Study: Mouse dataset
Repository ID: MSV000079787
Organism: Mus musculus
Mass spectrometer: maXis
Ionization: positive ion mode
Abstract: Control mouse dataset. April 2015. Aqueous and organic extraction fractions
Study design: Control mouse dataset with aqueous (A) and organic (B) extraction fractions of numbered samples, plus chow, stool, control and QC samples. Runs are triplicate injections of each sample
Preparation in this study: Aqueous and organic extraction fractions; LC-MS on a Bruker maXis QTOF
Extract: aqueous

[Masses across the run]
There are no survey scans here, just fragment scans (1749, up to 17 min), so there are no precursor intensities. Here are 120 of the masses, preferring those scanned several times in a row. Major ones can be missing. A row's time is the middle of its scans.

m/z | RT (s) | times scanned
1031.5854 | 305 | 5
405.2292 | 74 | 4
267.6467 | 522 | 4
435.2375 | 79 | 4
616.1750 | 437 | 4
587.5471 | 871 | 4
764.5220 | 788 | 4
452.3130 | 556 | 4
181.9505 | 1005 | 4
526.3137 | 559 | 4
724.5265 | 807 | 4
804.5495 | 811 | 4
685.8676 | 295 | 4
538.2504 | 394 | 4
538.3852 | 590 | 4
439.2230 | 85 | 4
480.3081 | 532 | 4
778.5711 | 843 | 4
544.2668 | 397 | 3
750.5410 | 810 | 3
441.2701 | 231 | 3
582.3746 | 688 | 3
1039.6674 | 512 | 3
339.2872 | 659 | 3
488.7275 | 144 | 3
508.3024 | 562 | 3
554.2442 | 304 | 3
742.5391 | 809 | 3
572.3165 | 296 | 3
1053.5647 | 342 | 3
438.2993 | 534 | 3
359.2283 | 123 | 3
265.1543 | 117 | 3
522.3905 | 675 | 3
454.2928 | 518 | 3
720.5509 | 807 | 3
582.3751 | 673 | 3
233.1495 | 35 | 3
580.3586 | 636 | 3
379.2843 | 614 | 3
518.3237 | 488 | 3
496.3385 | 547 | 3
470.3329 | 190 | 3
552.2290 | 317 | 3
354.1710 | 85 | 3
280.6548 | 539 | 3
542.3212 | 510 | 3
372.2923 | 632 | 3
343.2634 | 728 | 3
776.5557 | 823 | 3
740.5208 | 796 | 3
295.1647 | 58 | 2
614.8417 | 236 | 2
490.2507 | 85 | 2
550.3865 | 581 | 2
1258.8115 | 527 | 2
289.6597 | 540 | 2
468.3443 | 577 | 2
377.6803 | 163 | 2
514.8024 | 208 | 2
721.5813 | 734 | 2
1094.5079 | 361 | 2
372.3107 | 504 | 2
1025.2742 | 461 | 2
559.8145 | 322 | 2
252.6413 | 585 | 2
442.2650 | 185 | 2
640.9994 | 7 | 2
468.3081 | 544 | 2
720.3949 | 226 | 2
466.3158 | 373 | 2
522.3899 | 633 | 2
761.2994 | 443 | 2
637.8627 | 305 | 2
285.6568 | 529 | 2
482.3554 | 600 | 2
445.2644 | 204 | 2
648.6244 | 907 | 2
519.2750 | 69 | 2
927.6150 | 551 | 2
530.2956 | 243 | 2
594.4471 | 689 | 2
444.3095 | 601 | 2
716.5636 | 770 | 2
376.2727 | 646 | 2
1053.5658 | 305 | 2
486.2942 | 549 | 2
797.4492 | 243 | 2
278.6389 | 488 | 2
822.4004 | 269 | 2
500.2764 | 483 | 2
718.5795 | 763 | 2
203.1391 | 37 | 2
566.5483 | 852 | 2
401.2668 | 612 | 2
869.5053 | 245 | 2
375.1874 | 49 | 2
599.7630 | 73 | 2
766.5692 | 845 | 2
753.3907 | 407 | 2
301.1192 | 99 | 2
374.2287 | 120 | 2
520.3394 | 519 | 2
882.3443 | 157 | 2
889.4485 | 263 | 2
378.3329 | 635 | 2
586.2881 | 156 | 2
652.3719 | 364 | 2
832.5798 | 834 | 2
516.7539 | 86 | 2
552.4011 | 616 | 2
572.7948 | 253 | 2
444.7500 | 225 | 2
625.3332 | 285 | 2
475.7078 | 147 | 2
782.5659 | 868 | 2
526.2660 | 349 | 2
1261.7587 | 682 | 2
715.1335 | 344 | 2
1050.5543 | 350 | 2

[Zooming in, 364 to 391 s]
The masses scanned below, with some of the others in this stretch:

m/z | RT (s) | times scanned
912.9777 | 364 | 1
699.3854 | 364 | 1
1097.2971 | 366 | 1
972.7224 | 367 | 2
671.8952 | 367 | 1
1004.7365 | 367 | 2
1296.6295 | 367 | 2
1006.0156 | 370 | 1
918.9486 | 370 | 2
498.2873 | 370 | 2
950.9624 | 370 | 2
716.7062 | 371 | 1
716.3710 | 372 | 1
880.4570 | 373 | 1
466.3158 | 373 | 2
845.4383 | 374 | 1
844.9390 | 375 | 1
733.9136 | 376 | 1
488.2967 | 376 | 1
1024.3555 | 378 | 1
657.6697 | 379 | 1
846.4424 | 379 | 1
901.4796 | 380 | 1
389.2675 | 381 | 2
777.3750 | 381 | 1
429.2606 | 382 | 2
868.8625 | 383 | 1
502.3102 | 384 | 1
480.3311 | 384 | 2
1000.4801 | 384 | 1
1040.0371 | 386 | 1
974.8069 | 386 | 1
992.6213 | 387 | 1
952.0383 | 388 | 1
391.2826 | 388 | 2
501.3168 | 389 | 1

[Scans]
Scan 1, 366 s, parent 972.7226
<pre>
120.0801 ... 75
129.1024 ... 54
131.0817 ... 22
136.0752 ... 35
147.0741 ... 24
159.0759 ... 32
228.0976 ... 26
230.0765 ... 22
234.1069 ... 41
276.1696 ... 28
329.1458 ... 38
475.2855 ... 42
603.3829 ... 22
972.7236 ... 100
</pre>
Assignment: Fragments with one fitting formula: 159.0759 C6H11N2O3+.

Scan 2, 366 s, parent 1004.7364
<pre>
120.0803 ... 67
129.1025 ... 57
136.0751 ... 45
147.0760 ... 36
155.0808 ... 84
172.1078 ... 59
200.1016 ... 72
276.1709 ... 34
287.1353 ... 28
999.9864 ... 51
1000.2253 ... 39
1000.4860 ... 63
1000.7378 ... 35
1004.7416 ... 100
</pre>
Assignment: Fragments with one fitting formula: 147.0760 C5H11N2O3+.

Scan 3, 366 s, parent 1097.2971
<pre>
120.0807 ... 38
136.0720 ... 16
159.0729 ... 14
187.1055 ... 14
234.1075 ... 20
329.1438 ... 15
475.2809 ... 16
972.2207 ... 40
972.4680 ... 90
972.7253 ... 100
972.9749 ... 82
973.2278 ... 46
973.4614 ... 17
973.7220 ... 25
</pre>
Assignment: No confident match or formula.

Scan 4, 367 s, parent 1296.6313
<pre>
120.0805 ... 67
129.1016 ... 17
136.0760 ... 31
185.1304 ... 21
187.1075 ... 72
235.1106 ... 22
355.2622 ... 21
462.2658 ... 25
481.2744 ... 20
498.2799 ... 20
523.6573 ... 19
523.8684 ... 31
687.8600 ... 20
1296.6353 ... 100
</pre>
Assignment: Fragments with one fitting formula: 136.0760 C8H10NO+. Commonly read as 136.0760 (tyrosine immonium), though other structures fit.

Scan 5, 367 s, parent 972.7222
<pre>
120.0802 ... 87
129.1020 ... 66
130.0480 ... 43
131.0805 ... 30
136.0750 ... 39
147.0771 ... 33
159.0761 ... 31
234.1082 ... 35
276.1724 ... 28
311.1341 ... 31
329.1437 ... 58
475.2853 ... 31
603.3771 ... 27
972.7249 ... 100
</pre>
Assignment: Fragments with one fitting formula: 159.0761 C6H11N2O3+, 131.0805 C5H11N2O2+.

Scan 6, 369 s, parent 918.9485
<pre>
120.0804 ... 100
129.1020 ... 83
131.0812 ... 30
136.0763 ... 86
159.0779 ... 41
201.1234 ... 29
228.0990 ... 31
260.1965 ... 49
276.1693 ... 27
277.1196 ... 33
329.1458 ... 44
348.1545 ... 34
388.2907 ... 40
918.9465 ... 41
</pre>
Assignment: Fragments with one fitting formula: 136.0763 C8H10NO+, 131.0812 C5H11N2O2+. Commonly read as 136.0763 (tyrosine immonium), though other structures fit.

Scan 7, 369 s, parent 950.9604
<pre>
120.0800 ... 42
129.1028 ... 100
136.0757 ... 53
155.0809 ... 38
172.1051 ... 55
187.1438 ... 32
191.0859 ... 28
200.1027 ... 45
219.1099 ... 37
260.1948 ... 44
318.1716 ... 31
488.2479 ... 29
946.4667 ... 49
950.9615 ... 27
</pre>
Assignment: Fragments with one fitting formula: 136.0757 C8H10NO+. Commonly read as 136.0757 (tyrosine immonium), though other structures fit.

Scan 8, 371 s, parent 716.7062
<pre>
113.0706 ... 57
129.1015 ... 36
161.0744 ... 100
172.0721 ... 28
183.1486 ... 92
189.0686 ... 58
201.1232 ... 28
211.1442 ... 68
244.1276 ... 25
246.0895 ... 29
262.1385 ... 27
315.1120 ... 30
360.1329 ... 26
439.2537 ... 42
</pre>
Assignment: Fragments with one fitting formula: 113.0706 C5H9N2O+.

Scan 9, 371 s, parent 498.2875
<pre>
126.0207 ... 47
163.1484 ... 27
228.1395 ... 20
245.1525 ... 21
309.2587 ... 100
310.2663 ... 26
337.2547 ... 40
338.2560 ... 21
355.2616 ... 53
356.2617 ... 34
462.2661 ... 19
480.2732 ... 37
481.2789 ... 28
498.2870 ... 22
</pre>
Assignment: C26H44NO6S+; most likely C26H43NO6S as [M+H]+. No structure assigned.
Peak assignments: 498.2870 precursor; 462.2661 C26H40NO4S+ (2 H2O lost); 356.2617 C20H38NO2S+; 355.2616 C24H35O2+; 337.2547 C21H37OS+; 245.1525 C16H21O2+; 163.1484 C12H19+; 126.0207 C2H8NO3S+

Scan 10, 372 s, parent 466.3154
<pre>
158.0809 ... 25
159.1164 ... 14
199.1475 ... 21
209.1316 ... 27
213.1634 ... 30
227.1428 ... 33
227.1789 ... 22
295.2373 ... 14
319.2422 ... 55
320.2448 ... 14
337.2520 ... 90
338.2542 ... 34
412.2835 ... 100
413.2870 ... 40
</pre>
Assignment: C26H43NO6, seen as [M+H]+. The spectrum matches glycocholic acid, C12(C)C(O)CC3C(C(O)CC4CC(O)CCC43C)C1CCC2C(C)CCC(=O)NCC(=O)O (MSI level 2). Class: Lipids and lipid-like molecules > Steroids and steroid derivatives.
Peak assignments: 412.2835 C26H38NO3+ (3 H2O lost); 337.2520 C24H33O+; 319.2422 C24H31+; 227.1789 C17H23+; 227.1428 C16H19O+; 213.1634 C16H21+; 209.1316 C16H17+; 199.1475 C15H19+; 159.1164 C12H15+; 158.0809 C7H12NO3+ (piece *C(C)CCC(=O)NCC(=O)O)

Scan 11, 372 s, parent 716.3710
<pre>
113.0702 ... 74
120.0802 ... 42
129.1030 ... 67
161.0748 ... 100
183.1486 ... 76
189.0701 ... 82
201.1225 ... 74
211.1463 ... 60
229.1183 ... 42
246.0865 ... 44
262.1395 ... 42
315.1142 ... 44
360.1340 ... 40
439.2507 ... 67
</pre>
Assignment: Fragments with one fitting formula: 113.0702 C5H9N2O+.

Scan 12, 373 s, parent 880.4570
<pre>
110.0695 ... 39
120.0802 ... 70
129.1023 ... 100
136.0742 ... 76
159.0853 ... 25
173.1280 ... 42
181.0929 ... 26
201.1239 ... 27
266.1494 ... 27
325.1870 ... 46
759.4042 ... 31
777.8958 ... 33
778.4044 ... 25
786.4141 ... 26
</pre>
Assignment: Unassigned.

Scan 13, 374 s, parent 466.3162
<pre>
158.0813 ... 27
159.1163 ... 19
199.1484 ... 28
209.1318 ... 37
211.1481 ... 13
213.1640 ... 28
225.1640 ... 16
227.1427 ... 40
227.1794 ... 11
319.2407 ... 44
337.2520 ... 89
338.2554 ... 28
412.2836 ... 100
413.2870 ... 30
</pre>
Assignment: [M+H]+, C26H43NO6, CC(CCC(=O)NCC(=O)O)C1CCC2C3C(O)CC4CC(O)CCC4(C)C3CC(O)C12C, glycocholic acid [level 2].
Peak assignments: 412.2836 C26H38NO3+ (3 H2O lost); 337.2520 C24H33O+; 319.2407 C24H31+; 227.1794 C17H23+; 227.1427 C16H19O+; 225.1640 C17H21+; 213.1640 C16H21+; 211.1481 C16H19+; 209.1318 C16H17+; 199.1484 C15H19+; 159.1163 C12H15+; 158.0813 C7H12NO3+ (piece *C(C)CCC(=O)NCC(=O)O)

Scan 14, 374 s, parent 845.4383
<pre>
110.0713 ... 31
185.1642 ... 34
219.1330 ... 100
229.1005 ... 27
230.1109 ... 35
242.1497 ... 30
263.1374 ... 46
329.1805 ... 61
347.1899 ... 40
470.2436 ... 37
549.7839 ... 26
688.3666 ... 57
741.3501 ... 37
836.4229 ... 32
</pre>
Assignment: No confident match or formula.

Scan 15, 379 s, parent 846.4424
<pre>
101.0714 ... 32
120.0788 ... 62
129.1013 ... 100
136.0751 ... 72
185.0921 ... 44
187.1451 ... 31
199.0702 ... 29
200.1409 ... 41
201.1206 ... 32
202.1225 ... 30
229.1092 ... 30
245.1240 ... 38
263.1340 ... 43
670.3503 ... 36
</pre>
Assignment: Fragments with one fitting formula: 101.0714 C4H9N2O+.

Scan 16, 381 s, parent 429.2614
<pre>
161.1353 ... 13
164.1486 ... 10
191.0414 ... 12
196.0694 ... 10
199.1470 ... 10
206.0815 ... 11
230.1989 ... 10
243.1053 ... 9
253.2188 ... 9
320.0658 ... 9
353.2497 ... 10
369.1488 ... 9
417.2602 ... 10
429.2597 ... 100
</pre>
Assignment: Best ion formula, uncertain: C24H38NaO5+. This scan alone may not settle the call.

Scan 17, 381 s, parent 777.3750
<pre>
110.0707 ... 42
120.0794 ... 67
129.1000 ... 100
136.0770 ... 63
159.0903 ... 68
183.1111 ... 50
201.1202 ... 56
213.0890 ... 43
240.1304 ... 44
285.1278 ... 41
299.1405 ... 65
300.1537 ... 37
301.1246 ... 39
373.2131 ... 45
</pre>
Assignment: Fragments with one fitting formula: 110.0707 C5H8N3+. Commonly read as 110.0707 (histidine immonium), though other structures fit.

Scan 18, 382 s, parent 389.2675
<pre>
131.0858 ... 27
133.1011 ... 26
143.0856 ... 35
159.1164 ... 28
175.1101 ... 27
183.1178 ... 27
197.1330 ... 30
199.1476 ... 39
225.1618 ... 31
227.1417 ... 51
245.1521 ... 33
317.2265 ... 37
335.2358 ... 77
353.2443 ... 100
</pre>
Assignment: The ion is C24H37O4+.
Peak assignments: 335.2358 C24H31O+ (3 H2O lost); 317.2265 C24H29+; 245.1521 C16H21O2+; 227.1417 C16H19O+; 225.1618 C17H21+; 199.1476 C15H19+; 197.1330 C15H17+; 159.1164 C12H15+; 143.0856 C11H11+; 133.1011 C10H13+; 131.0858 C10H11+
Structure candidates, most likely first: 3-Dehydrocholic acid, CC(CCC(=O)O)C1CCC2C3C(O)CC4CC(=O)CCC4(C)C3CC(O)C12C as [M+H-H2O]+, p=15%; 3,12-Diketocholanic acid, CC(CCC(=O)O)C1CCC2C3CCC4CC(=O)CCC4(C)C3CC(=O)C12C as [M+H]+, p=7%; CC(CCC(=O)O)C1CCC2C3C(O)CC4(O)CC(O)CCC4(C)C3CC(O)C12C as [M+H-2H2O]+, p=5%; CC(CCC(=O)O)C1CCC2C3C(O)C(O)C4CC(O)CCC4(C)C3CC(O)C12C as [M+H-2H2O]+, p=4%; 1beta-Hydroxycholic acid, CC(CCC(=O)O)C1CCC2C3C(O)CC4CC(O)CC(O)C4(C)C3CC(O)C12C as [M+H-2H2O]+, p=4%; something else, p=65%

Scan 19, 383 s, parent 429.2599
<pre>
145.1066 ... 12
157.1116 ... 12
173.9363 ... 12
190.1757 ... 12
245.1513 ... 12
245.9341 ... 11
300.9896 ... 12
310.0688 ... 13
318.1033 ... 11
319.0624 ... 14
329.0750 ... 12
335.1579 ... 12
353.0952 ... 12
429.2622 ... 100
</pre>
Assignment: Best ion formula, uncertain: C24H38NaO5+. This scan alone may not settle the call. Some main peaks are unassigned, so the spectrum may be mixed.

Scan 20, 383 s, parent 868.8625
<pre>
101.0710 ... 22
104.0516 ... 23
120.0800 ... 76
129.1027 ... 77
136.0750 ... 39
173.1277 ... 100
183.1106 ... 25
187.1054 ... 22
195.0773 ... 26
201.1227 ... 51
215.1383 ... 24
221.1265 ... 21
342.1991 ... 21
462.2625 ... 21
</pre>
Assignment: Fragments with one fitting formula: 101.0710 C4H9N2O+.

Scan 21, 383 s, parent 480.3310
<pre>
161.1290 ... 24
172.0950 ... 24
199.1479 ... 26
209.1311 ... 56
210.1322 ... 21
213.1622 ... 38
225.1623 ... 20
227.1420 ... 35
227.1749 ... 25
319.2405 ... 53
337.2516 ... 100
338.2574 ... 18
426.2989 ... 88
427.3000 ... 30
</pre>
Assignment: Level 3: C27H45NO6 | [M+H]+ | Ala-CA or isomer | C(C)(NC(=O)CCC(C)C1CCC2C3C(O)CC4CC(O)CCC4(C)C3CC(O)C12C)C(=O)O.
Peak assignments: 426.2989 C27H40NO3+ (3 H2O lost); 337.2516 C24H33O+; 319.2405 C24H31+; 227.1420 C16H19O+; 225.1623 C17H21+; 213.1622 C16H21+; 209.1311 C16H17+; 199.1479 C15H19+

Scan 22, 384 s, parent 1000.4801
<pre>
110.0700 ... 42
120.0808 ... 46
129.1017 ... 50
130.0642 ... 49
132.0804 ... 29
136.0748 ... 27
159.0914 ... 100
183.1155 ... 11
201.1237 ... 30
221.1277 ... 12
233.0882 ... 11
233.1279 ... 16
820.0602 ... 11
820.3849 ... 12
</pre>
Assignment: Fragments with one fitting formula: 159.0914 C10H11N2+, 132.0804 C9H10N+, 130.0642 C9H8N+. Commonly read as 159.0914 (tryptophan immonium), 130.0642 (indole methylene), though other structures fit.

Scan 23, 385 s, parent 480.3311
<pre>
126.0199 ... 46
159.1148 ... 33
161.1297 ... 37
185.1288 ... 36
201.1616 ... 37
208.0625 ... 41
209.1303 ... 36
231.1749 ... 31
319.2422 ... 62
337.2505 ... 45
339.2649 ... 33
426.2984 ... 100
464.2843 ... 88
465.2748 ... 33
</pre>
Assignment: The ion is C27H46NO6+. This scan alone may not settle the call. Some main peaks are unassigned, so the spectrum may be mixed.

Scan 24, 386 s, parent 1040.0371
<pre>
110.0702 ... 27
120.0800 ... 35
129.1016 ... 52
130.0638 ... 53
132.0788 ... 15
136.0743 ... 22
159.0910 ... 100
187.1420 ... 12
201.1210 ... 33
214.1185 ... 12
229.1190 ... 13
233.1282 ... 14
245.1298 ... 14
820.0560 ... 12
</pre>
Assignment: Fragments with one fitting formula: 159.0910 C10H11N2+, 110.0702 C5H8N3+. Commonly read as 159.0910 (tryptophan immonium), 110.0702 (histidine immonium), though other structures fit.

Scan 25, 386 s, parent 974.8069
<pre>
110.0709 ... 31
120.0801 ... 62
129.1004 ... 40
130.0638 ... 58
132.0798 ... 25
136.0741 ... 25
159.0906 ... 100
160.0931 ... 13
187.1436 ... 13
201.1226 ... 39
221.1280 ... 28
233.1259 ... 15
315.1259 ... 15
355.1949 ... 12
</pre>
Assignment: Fragments with one fitting formula: 159.0906 C10H11N2+, 132.0798 C9H10N+. Commonly read as 159.0906 (tryptophan immonium), though other structures fit.

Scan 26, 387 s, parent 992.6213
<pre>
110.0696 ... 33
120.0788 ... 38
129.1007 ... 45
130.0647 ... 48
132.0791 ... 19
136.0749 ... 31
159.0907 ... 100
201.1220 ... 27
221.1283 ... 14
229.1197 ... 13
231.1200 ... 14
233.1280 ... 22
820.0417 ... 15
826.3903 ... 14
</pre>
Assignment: Fragments with one fitting formula: 159.0907 C10H11N2+, 130.0647 C9H8N+. Commonly read as 159.0907 (tryptophan immonium), 130.0647 (indole methylene), though other structures fit.

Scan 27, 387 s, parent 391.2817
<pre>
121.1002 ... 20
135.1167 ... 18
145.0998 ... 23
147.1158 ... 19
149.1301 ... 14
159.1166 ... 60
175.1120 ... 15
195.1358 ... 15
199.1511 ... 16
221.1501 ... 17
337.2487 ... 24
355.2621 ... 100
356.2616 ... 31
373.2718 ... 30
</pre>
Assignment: Best ion formula, uncertain: C24H39O4+.
Peak assignments: 373.2718 C24H37O3+ (H2O lost); 355.2621 C24H35O2+ (2 H2O lost); 175.1120 C12H15O+; 159.1166 C12H15+; 147.1158 C11H15+; 145.0998 C11H13+; 135.1167 C10H15+; 121.1002 C9H13+

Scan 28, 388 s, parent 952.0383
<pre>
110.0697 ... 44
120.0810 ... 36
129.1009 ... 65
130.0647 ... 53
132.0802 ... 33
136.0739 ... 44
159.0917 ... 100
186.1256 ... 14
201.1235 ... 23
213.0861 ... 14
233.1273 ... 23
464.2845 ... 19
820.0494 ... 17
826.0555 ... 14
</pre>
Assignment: Fragments with one fitting formula: 132.0802 C9H10N+, 130.0647 C9H8N+. Commonly read as 130.0647 (indole methylene), though other structures fit.

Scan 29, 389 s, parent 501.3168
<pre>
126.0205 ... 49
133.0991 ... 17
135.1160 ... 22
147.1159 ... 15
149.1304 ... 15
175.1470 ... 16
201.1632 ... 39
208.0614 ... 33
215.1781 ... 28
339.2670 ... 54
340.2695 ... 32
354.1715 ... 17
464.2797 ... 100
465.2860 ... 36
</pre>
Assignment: Fragments with one fitting formula: 147.1159 C11H15+, 135.1160 C10H15+.

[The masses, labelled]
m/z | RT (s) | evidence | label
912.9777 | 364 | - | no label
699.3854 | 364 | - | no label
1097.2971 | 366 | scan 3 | no label
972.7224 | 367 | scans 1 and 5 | no label
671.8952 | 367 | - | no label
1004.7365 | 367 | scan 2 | no label
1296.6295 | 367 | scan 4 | no label
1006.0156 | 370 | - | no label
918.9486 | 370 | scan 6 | no label
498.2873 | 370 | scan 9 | probably C26H43NO6S [M+H]+
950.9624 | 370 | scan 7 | no label
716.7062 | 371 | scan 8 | no label
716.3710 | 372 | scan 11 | no label
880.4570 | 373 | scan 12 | no label
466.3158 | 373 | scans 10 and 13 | putatively glycocholic acid, C26H43NO6 [M+H]+
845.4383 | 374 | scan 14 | no label
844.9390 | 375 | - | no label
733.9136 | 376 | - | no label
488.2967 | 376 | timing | probably [M+Na]+ of the molecule that gives 466.3158 (putatively glycocholic acid)
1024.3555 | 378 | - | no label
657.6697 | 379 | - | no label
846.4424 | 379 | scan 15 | no label
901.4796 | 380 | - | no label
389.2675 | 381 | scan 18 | C24H37O4+
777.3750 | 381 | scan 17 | no label
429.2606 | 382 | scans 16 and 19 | tentatively C24H38NaO5+
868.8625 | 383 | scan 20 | no label
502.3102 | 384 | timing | probably [M+Na]+ of the molecule that gives 480.3311 (tentatively Ala-CA or an isomer)
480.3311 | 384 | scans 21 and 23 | tentatively Ala-CA or an isomer, C27H45NO6 [M+H]+
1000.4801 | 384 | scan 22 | no label
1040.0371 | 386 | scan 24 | no label
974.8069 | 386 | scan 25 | no label
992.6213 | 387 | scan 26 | no label
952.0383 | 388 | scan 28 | no label
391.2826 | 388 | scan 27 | tentatively C24H39O4+
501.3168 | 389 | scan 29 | no label

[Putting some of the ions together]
- At 373 s, 2 masses probably come from one molecule, putatively glycocholic acid (C26H43NO6): 466.3158 [M+H]+ and 488.2967 [M+Na]+.
- At 384 s, 2 masses probably come from one molecule, tentatively Ala-CA or an isomer (C27H45NO6): 480.3311 [M+H]+ and 502.3102 [M+Na]+.